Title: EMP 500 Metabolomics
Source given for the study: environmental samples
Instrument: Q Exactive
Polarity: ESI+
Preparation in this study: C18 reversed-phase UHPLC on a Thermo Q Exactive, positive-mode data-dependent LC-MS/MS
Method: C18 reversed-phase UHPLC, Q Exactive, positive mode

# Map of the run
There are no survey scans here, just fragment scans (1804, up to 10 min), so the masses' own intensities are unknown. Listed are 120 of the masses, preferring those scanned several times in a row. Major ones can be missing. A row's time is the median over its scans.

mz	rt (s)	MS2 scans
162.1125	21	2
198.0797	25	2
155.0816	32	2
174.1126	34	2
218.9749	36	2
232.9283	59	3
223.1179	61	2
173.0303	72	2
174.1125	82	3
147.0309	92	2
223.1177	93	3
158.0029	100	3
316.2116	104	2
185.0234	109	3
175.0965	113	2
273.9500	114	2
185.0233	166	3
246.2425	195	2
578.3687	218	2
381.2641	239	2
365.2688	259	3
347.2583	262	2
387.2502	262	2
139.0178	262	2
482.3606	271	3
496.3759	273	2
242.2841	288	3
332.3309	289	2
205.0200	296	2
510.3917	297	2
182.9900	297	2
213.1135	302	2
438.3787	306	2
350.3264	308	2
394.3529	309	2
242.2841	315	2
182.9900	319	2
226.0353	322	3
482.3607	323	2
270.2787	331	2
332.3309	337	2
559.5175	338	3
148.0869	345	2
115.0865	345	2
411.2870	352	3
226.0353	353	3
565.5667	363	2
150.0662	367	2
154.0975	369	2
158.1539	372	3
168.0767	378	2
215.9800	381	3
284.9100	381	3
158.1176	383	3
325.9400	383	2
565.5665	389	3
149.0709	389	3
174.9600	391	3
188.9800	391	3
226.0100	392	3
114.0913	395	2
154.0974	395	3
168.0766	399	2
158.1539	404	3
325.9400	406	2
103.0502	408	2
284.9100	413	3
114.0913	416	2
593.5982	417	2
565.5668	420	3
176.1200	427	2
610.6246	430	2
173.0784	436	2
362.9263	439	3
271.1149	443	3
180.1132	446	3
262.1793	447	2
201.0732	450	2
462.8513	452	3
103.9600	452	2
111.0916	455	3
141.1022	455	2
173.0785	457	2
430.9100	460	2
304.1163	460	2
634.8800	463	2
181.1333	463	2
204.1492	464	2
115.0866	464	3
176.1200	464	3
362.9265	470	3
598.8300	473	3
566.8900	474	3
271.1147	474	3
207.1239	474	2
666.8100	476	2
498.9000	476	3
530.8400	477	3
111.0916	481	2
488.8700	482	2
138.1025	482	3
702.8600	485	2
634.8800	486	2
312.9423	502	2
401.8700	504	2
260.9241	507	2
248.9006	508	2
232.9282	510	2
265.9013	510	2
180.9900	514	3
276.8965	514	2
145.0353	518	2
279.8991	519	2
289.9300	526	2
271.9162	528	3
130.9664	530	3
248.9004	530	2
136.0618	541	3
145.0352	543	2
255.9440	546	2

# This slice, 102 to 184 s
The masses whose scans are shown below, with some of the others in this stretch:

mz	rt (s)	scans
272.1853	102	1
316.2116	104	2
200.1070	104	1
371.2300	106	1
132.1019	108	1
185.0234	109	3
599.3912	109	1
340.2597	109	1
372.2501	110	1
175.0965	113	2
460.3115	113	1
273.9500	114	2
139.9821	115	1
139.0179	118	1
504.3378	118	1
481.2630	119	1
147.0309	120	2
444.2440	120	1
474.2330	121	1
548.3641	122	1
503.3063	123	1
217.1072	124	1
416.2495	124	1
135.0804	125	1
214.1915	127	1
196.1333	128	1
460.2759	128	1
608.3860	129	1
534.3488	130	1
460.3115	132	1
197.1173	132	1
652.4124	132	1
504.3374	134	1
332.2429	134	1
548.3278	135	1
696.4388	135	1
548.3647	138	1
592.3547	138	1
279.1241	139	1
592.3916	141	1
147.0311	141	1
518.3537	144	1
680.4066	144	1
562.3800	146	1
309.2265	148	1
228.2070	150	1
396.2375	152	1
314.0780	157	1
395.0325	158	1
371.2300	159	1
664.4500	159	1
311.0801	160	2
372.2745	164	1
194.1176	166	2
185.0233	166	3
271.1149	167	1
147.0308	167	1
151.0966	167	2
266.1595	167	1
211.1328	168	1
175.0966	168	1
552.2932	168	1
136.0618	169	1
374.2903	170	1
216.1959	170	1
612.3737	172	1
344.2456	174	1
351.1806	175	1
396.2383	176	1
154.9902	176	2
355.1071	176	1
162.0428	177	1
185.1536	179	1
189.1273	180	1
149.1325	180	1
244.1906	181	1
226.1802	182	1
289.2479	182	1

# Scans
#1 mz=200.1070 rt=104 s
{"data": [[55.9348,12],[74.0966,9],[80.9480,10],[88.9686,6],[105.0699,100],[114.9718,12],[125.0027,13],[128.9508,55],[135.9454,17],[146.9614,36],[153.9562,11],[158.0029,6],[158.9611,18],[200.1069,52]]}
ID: Tentative composition C13H14NO+. Much of the strong signal is not assigned to this ion.

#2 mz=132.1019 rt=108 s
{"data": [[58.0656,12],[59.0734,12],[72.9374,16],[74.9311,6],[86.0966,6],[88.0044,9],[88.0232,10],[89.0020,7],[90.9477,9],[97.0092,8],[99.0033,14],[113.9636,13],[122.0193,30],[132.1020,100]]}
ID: Ion formula C6H14NO2+; adduct and structure open.

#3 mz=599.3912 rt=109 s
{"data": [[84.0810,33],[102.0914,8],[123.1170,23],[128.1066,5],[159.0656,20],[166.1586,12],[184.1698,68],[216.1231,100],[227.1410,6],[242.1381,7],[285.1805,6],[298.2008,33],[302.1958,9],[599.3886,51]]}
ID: Tentative composition C31H55N2O9+. (p = 0.67).
Fragment ions: m/z 84.0810 C5H10N+; m/z 102.0914 C5H12NO+; m/z 123.1170 C9H15+; m/z 128.1066 C7H14NO+; m/z 159.0656 C7H11O4+; m/z 166.1586 C11H20N+; m/z 184.1698 C11H22NO+; m/z 216.1231 C10H18NO4+; m/z 242.1381 C12H20NO4+; m/z 285.1805 C14H25N2O4+; m/z 298.2008 C16H28NO4+; m/z 302.1958 C15H28NO5+; m/z 599.3886 C31H55N2O9+ precursor

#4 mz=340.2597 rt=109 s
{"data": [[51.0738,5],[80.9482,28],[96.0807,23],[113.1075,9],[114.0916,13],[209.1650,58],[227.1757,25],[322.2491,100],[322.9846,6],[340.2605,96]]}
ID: [M+H]+ of C18H33N3O3, probably O=C1CCCCCNC(=O)CCCCCNC(=O)CCCCCN1. (p = 0.72).
Ranked candidates for C18H33N3O3 [M+H]+: 0.72 O=C1CCCCCNC(=O)CCCCCNC(=O)CCCCCN1; 0.28 not listed
Fragment ions: m/z 96.0807 C6H10N+; m/z 113.1075 C6H13N2+; m/z 114.0916 C6H12NO+; m/z 209.1650 C12H21N2O+; m/z 227.1757 C12H23N2O2+; m/z 322.2491 C18H32N3O2+ (loss of H2O); m/z 340.2605 C18H34N3O3+ precursor

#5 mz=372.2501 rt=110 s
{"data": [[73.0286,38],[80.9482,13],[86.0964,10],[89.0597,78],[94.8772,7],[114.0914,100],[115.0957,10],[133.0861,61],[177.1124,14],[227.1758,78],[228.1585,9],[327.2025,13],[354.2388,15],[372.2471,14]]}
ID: Tentative composition C18H34N3O5+. (p = 0.76).
Fragment ions: m/z 73.0286 C3H5O2+; m/z 86.0964 C5H12N+; m/z 114.0914 C6H12NO+; m/z 227.1758 C12H23N2O2+; m/z 228.1585 C12H22NO3+; m/z 327.2025 C17H29NO5+•; m/z 354.2388 C18H32N3O4+ (loss of H2O); m/z 372.2471 C18H34N3O5+ precursor

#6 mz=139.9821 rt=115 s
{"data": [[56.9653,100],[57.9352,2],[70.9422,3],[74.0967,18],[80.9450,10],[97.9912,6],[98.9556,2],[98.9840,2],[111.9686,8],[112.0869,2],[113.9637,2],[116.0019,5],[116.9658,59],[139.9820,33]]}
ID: Reads as inorganic or metal-containing ion. (p = 0.80)

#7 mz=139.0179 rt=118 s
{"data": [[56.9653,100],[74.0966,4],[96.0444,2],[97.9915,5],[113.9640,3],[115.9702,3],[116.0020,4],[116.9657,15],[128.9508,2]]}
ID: Reads as inorganic or metal-containing ion. (p = 0.80)

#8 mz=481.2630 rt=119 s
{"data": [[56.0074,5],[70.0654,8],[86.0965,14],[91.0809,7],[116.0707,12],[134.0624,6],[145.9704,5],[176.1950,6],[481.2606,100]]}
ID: Tentative composition C21H38N4NaO7+. This ion alone may not settle the call. (p = 0.72).
Fragment ions: m/z 70.0654 C4H8N+; m/z 86.0965 C5H12N+; m/z 116.0707 C5H10NO2+; m/z 145.9704 CHNNaO6+; m/z 481.2606 C21H38N4NaO7+ precursor

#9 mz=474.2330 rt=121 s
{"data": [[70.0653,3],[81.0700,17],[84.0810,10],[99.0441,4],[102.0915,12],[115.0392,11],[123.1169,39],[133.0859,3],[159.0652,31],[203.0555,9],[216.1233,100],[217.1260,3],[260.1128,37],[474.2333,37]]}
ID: Tentative composition C22H36NO10+. (p = 0.70).
Fragment ions: m/z 81.0700 C6H9+; m/z 84.0810 C5H10N+; m/z 102.0915 C5H12NO+; m/z 115.0392 C5H7O3+; m/z 123.1169 C9H15+; m/z 159.0652 C7H11O4+; m/z 203.0555 C8H11O6+; m/z 216.1233 C10H18NO4+; m/z 260.1128 C11H18NO6+; m/z 474.2333 C22H36NO10+ precursor

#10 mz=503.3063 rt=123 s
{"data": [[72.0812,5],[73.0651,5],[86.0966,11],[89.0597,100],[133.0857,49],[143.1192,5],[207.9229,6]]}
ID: Fragments with one fitting formula: 89.0597 C4H9O2+, 86.0966 C5H12N+, 72.0812 C4H10N+. Often a marker: 89.0597 (polyethylene glycol unit); isomers are possible. Formula: undetermined. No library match.

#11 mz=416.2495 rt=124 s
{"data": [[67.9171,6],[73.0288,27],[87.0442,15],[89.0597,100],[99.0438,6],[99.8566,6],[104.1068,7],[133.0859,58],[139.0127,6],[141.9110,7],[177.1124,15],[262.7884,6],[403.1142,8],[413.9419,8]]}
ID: Likely formula C17H34O10 ([M+NH4]+, ion C17H38NO10+). (p = 0.87).
Ranked candidates for C17H34O10 [M+NH4]+: 0.21 O=COCCOCCOCCOCCOCCOCCOCCOCCO (in silico); 0.79 not listed
Fragment ions: m/z 73.0288 C3H5O2+; m/z 87.0442 C4H7O2+; m/z 89.0597 C4H9O2+; m/z 99.0438 C5H7O2+; m/z 133.0859 C6H13O3+; m/z 177.1124 C8H17O4+

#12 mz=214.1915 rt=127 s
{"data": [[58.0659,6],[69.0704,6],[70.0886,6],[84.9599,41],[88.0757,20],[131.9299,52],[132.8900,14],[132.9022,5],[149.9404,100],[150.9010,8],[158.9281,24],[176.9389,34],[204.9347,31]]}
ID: Fragments with one fitting formula: 88.0757 C4H10NO+, 69.0704 C5H9+, 58.0659 C3H8N+. Formula: undetermined. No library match.

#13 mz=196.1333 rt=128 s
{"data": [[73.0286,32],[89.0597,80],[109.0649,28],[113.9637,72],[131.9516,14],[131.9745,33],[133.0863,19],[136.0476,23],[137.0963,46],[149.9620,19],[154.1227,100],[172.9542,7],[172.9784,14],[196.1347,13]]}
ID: Ion formula C11H18NO2+; adduct and structure open. A better scan would help confirm this. (p = 0.97).
Fragment ions: m/z 73.0286 C3H5O2+; m/z 109.0649 C7H9O+ (loss of C4H9NO); m/z 137.0963 C9H13O+ (loss of C2H5NO); m/z 154.1227 C9H16NO+ (loss of C2H2O); m/z 196.1347 C11H18NO2+ precursor

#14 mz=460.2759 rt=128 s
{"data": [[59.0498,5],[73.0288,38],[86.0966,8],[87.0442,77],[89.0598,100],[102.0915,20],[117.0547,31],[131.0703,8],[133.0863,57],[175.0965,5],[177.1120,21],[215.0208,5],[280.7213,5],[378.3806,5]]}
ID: Tentative composition C19H42NO11+. (p = 0.81).
Fragment ions: m/z 59.0498 C3H7O+; m/z 73.0288 C3H5O2+; m/z 87.0442 C4H7O2+; m/z 89.0598 C4H9O2+; m/z 117.0547 C5H9O3+; m/z 131.0703 C6H11O3+; m/z 133.0863 C6H13O3+; m/z 175.0965 C8H15O4+; m/z 177.1120 C8H17O4+

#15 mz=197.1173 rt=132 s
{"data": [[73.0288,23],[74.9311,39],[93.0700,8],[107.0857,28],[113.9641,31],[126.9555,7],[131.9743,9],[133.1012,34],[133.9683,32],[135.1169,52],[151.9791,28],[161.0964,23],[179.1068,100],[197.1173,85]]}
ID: Likely formula C11H16O3 ([M+H]+, ion C11H17O3+). (p = 0.89).
Ranked candidates for C11H16O3 [M+H]+: 0.39 Loliolide, CC1(C)CC(O)CC2(C)OC(=O)C=C12; 0.04 CC1=CC(C)(C)C2C(O)OCC2C1=O; 0.57 not listed
Fragment ions: m/z 73.0288 C3H5O2+; m/z 93.0700 C7H9+; m/z 107.0857 C8H11+ (loss of C3H6O3); m/z 133.1012 C10H13+ (loss of CH2O2 + H2O); m/z 135.1169 C10H15+ (loss of CH2O3); m/z 161.0964 C11H13O+ (loss of 2 H2O); m/z 179.1068 C11H15O2+ (loss of H2O); m/z 197.1173 C11H17O3+ precursor

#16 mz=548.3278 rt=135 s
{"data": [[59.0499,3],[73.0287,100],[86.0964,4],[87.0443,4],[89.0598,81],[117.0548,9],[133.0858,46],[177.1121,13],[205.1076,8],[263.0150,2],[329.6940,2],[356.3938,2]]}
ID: Likely formula C23H46O13 ([M+NH4]+, ion C23H50NO13+). (p = 0.87). Class: Carboxylic acids and derivatives.
Ranked candidates for C23H46O13 [M+NH4]+: 0.20 O=COCCOCCOCCOCCOCCOCCOCCOCCOCCOCCOCCO (in silico); 0.80 not listed
Fragment ions: m/z 73.0287 C3H5O2+; m/z 89.0598 C4H9O2+; m/z 117.0548 C5H9O3+; m/z 133.0858 C6H13O3+; m/z 177.1121 C8H17O4+; m/z 205.1076 C9H17O5+

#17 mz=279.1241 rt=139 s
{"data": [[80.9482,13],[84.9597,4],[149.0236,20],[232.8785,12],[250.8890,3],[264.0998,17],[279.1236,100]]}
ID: Tentative composition C16H15N4O+.

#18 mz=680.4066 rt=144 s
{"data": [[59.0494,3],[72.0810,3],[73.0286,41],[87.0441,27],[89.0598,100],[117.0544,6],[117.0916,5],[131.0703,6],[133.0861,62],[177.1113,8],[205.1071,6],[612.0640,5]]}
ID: Likely formula C29H58O16 ([M+NH4]+, ion C29H62NO16+). (p = 0.90). Class: Carboxylic acids and derivatives.
Ranked candidates for C29H58O16 [M+NH4]+: 0.18 O=COCCOCCOCCOCCOCCOCCOCCOCCOCCOCCOCCOCCOCCOCCO (in silico); 0.07 O=C(O)CCOCCOCCOCCOCCOCCOCCOCCOCCOCCOCCOCCOCCOCCO; 0.04 COC(=O)COCCOCCOCCOCCOCCOCCOCCOCCOCCOCCOCCOCCOCCO; 0.71 not listed
Fragment ions: m/z 73.0286 C3H5O2+; m/z 87.0441 C4H7O2+; m/z 89.0598 C4H9O2+; m/z 117.0544 C5H9O3+; m/z 117.0916 C6H13O2+; m/z 131.0703 C6H11O3+; m/z 133.0861 C6H13O3+; m/z 177.1113 C8H17O4+; m/z 205.1071 C9H17O5+

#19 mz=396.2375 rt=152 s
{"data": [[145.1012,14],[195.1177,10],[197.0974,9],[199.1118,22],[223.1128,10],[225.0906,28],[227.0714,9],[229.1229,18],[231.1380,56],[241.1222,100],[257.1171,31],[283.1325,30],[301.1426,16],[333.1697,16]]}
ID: Likely formula C21H30O6 ([M+NH4]+, ion C21H34NO6+). Much of the strong signal is not assigned to this ion.

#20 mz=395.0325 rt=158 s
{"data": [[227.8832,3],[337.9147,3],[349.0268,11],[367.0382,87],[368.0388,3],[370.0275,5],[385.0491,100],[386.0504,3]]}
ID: Precursor loses CO to 367.0382, CH2O2 to 349.0268. Formula: undetermined. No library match.

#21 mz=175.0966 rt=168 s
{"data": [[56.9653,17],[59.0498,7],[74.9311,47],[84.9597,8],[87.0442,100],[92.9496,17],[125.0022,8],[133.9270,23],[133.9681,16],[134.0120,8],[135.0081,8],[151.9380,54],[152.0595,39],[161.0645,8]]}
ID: Ion formula C8H15O4+; adduct and structure open. A better scan would help confirm this. Much of the strong signal is not assigned to this ion.

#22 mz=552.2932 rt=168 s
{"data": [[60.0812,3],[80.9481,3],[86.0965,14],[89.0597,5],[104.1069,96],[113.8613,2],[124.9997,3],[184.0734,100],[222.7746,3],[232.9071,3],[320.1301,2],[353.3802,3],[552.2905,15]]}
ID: Fragments with one fitting formula: 104.1069 C5H14NO+, 86.0965 C5H12N+. Often a marker: 104.1069 (choline); isomers are possible. Candidate ion formulas, none certain: C30H43NNaO7+, score 0.16. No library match.

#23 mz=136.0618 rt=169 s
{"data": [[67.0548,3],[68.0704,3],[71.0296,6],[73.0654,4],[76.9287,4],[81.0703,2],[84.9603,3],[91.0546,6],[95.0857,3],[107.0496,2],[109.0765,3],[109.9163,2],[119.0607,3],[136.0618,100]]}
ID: Tentative composition C5H6N5+.

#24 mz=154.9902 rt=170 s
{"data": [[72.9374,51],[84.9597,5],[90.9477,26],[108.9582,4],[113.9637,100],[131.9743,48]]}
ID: Reads as inorganic or metal-containing ion. (p = 0.80)

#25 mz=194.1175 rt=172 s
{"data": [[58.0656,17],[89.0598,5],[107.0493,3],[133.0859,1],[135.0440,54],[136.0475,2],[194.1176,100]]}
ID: Likely formula C11H16NO2 ([M]+, ion C11H16NO2+). (p = 0.88).
Ranked candidates for C11H16NO2 [M]+: 0.57 (4-carboxyphenyl)methyl-trimethylazanium, C[N+](C)(C)Cc1ccc(C(=O)O)cc1; 0.06 (3-carboxyphenyl)methyl-trimethylazanium, C[N+](C)(C)Cc1cccc(C(=O)O)c1; 0.37 not listed
Fragment ions: m/z 58.0656 C3H8N+; m/z 107.0493 C7H7O+ (loss of C4H9NO); m/z 135.0440 C8H7O2+ (loss of C3H9N); m/z 194.1176 C11H16NO2+ precursor

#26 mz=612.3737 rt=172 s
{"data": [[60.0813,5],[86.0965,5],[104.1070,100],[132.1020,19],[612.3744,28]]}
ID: Fragments with one fitting formula: 104.1070 C5H14NO+, 86.0965 C5H12N+, 60.0813 C3H10N+. Often a marker: 104.1070 (choline); isomers are possible. Candidate ion formulas, none certain: C32H54NO10+, score 0.44. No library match.

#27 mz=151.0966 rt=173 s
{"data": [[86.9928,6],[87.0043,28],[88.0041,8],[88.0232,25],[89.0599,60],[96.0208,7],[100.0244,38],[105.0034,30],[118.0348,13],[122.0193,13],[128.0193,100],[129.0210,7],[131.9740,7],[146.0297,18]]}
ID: Ion formula C6H15O4+; adduct and structure open. Much of the strong signal is not assigned to this ion.

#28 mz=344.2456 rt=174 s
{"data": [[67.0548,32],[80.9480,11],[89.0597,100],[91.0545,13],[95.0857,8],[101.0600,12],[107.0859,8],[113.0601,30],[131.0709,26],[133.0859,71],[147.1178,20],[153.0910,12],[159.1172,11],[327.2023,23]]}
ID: Fragments with one fitting formula: 131.0709 C6H11O3+, 113.0601 C6H9O2+, 107.0859 C8H11+, 101.0600 C5H9O2+, 95.0857 C7H11+, 91.0545 C7H7+, 89.0597 C4H9O2+, 67.0548 C5H7+. Often a marker: 89.0597 (polyethylene glycol unit); isomers are possible. Formula: undetermined. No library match.

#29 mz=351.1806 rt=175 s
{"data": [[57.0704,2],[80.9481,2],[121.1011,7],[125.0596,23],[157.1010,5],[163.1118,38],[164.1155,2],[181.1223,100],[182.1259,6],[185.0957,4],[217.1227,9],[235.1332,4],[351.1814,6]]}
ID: Tentative composition C19H27O6+. (p = 0.82).
Ranked candidates for C19H26O6 [M+H]+: 0.24 CC(=CC=C(O)C(=O)O)C(=O)CCC1C(=O)CCC2(C)C(O)CCC12; 0.76 not listed
Fragment ions: m/z 121.1011 C9H13+; m/z 125.0596 C7H9O2+; m/z 157.1010 C12H13+; m/z 163.1118 C11H15O+; m/z 181.1223 C11H17O2+; m/z 185.0957 C13H13O+; m/z 217.1227 C14H17O2+; m/z 235.1332 C14H19O3+; m/z 351.1814 C19H27O6+ precursor

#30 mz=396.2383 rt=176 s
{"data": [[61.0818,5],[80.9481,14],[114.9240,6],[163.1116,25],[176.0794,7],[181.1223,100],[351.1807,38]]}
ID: Tentative composition C21H34NO6+. (p = 0.54).
Fragment ions: m/z 163.1116 C11H15O+; m/z 181.1223 C11H17O2+; m/z 351.1807 C19H27O6+ (loss of C2H7N)

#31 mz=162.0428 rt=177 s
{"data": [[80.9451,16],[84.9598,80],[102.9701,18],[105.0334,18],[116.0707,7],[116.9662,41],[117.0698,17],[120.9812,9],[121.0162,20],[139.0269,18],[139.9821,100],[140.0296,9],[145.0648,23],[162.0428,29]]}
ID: Precursor loses C3H9N to 102.9701. Formula: undetermined. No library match.

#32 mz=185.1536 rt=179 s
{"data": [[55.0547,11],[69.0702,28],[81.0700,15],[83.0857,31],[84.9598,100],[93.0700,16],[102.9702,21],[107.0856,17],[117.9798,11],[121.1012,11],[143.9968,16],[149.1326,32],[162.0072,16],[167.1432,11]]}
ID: Ion formula C11H21O2+; adduct and structure open. (p = 1.00).
Fragment ions: m/z 55.0547 C4H7+; m/z 69.0702 C5H9+; m/z 81.0700 C6H9+; m/z 83.0857 C6H11+; m/z 93.0700 C7H9+; m/z 107.0856 C8H11+; m/z 121.1012 C9H13+; m/z 149.1326 C11H17+ (loss of 2 H2O); m/z 167.1432 C11H19O+ (loss of H2O)

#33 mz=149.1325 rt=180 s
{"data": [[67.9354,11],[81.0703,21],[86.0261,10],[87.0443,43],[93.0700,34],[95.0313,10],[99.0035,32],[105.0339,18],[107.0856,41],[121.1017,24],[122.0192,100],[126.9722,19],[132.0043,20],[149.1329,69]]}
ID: Tentative composition C11H17+. May be an in-source fragment.

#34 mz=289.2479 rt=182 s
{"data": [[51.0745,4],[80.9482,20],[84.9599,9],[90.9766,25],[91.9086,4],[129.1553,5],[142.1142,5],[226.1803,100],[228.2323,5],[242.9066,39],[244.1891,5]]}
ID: Likely formula C15H29NO3 ([M+NH4]+, ion C15H33N2O3+). A better scan would help confirm this. (p = 0.77).
Ranked candidates for C15H29NO3 [M+NH4]+: 0.04 CN(C)C(=O)CCCCCCCCCCCC(=O)O (in silico); 0.04 CCNC(=O)CCCCCCCCCCCC(=O)O (in silico); 0.03 N-Dodecanoyl-N-methylglycine, CCCCCCCCCCCC(=O)N(C)CC(=O)O; 0.03 Gly-C13:0, CCCCCCCCCCCCC(=O)NCC(=O)O; 0.86 not listed
Fragment ions: m/z 226.1803 C13H24NO2+; m/z 228.2323 C14H30NO+ (loss of CH3NO2)

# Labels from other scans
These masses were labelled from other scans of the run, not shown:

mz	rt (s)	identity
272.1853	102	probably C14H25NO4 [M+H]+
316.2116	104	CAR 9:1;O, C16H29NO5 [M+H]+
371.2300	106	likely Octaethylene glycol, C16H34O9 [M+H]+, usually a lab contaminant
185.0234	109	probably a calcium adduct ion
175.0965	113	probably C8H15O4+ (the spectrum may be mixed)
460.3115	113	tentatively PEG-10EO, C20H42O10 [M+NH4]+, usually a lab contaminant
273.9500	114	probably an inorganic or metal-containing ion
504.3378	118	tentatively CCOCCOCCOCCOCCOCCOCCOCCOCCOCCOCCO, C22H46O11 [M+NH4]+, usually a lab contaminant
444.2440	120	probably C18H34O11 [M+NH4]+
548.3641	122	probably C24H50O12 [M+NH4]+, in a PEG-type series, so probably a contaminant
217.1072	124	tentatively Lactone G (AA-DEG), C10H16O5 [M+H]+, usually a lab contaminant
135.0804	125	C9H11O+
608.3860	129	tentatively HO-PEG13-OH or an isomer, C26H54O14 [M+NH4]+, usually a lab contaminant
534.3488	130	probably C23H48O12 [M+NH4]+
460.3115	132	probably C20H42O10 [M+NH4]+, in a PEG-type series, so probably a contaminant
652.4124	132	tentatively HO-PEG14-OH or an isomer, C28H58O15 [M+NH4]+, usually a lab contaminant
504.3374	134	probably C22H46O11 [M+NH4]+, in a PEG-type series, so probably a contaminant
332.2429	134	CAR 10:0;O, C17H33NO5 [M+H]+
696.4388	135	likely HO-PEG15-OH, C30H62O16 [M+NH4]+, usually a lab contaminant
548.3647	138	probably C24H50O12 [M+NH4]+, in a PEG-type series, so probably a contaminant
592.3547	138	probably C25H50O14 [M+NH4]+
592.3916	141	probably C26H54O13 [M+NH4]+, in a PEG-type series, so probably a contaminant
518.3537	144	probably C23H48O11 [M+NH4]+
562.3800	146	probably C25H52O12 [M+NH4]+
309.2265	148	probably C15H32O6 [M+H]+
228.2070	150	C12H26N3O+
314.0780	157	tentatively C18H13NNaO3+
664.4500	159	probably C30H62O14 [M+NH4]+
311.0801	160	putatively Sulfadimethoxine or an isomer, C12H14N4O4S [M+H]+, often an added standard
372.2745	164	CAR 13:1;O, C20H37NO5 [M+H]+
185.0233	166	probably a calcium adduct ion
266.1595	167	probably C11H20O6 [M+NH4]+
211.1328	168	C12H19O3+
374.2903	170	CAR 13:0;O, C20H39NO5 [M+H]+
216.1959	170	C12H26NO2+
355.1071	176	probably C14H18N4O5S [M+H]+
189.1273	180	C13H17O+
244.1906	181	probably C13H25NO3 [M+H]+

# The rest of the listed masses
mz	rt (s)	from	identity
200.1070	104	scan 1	tentatively C13H14NO+ (the spectrum may be mixed)
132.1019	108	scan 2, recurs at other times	probably C6H14NO2+ (perhaps background, or a peak's tail)
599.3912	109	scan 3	tentatively C31H55N2O9+
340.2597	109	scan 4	likely O=C1CCCCCNC(=O)CCCCCNC(=O)CCCCCN1, C18H33N3O3 [M+H]+, usually a lab contaminant
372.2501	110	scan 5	tentatively C18H34N3O5+
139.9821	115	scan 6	probably an inorganic or metal-containing ion
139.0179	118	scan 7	probably an inorganic or metal-containing ion
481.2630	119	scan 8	tentatively C21H38N4NaO7+
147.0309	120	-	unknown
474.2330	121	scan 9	tentatively C22H36NO10+
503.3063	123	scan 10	unknown
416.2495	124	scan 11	probably C17H34O10 [M+NH4]+
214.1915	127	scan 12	unknown
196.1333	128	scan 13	probably C11H18NO2+
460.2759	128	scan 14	tentatively C19H42NO11+
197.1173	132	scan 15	probably C11H16O3 [M+H]+
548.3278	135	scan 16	probably C23H46O13 [M+NH4]+
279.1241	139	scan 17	tentatively C16H15N4O+
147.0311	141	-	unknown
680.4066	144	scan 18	probably C29H58O16 [M+NH4]+
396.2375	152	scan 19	probably C21H30O6 [M+NH4]+ (the spectrum may be mixed)
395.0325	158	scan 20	unknown
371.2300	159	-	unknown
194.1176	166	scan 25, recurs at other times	probably C11H16NO2 [M]+ (perhaps background, or a peak's tail)
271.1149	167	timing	probably [M+Na]+ of the molecule that gives 266.1595 (C11H20O6)
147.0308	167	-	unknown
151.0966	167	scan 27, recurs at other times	probably C6H15O4+ (the spectrum may be mixed) (perhaps background, or a peak's tail)
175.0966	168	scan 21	probably C8H15O4+ (the spectrum may be mixed)
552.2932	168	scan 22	unknown
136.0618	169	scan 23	tentatively C5H6N5+
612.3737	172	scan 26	unknown
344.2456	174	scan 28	unknown
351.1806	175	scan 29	tentatively C19H27O6+
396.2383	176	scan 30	tentatively C21H34NO6+
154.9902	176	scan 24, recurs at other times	probably an inorganic or metal-containing ion (perhaps background, or a peak's tail)
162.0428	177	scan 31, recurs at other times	unknown (perhaps background, or a peak's tail)
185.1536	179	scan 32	C11H21O2+
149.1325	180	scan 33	tentatively C11H17+
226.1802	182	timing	probably [M+H-H2O]+ of the molecule that gives 244.1906 (C13H25NO3)
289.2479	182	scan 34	probably C15H29NO3 [M+NH4]+

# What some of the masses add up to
- At 167 s, 2 masses probably come from one molecule, C11H20O6: 266.1595 [M+NH4]+ and 271.1149 [M+Na]+.
- At 181 s, 2 masses probably come from one molecule, C13H25NO3: 244.1906 [M+H]+ and 226.1802 [M+H-H2O]+.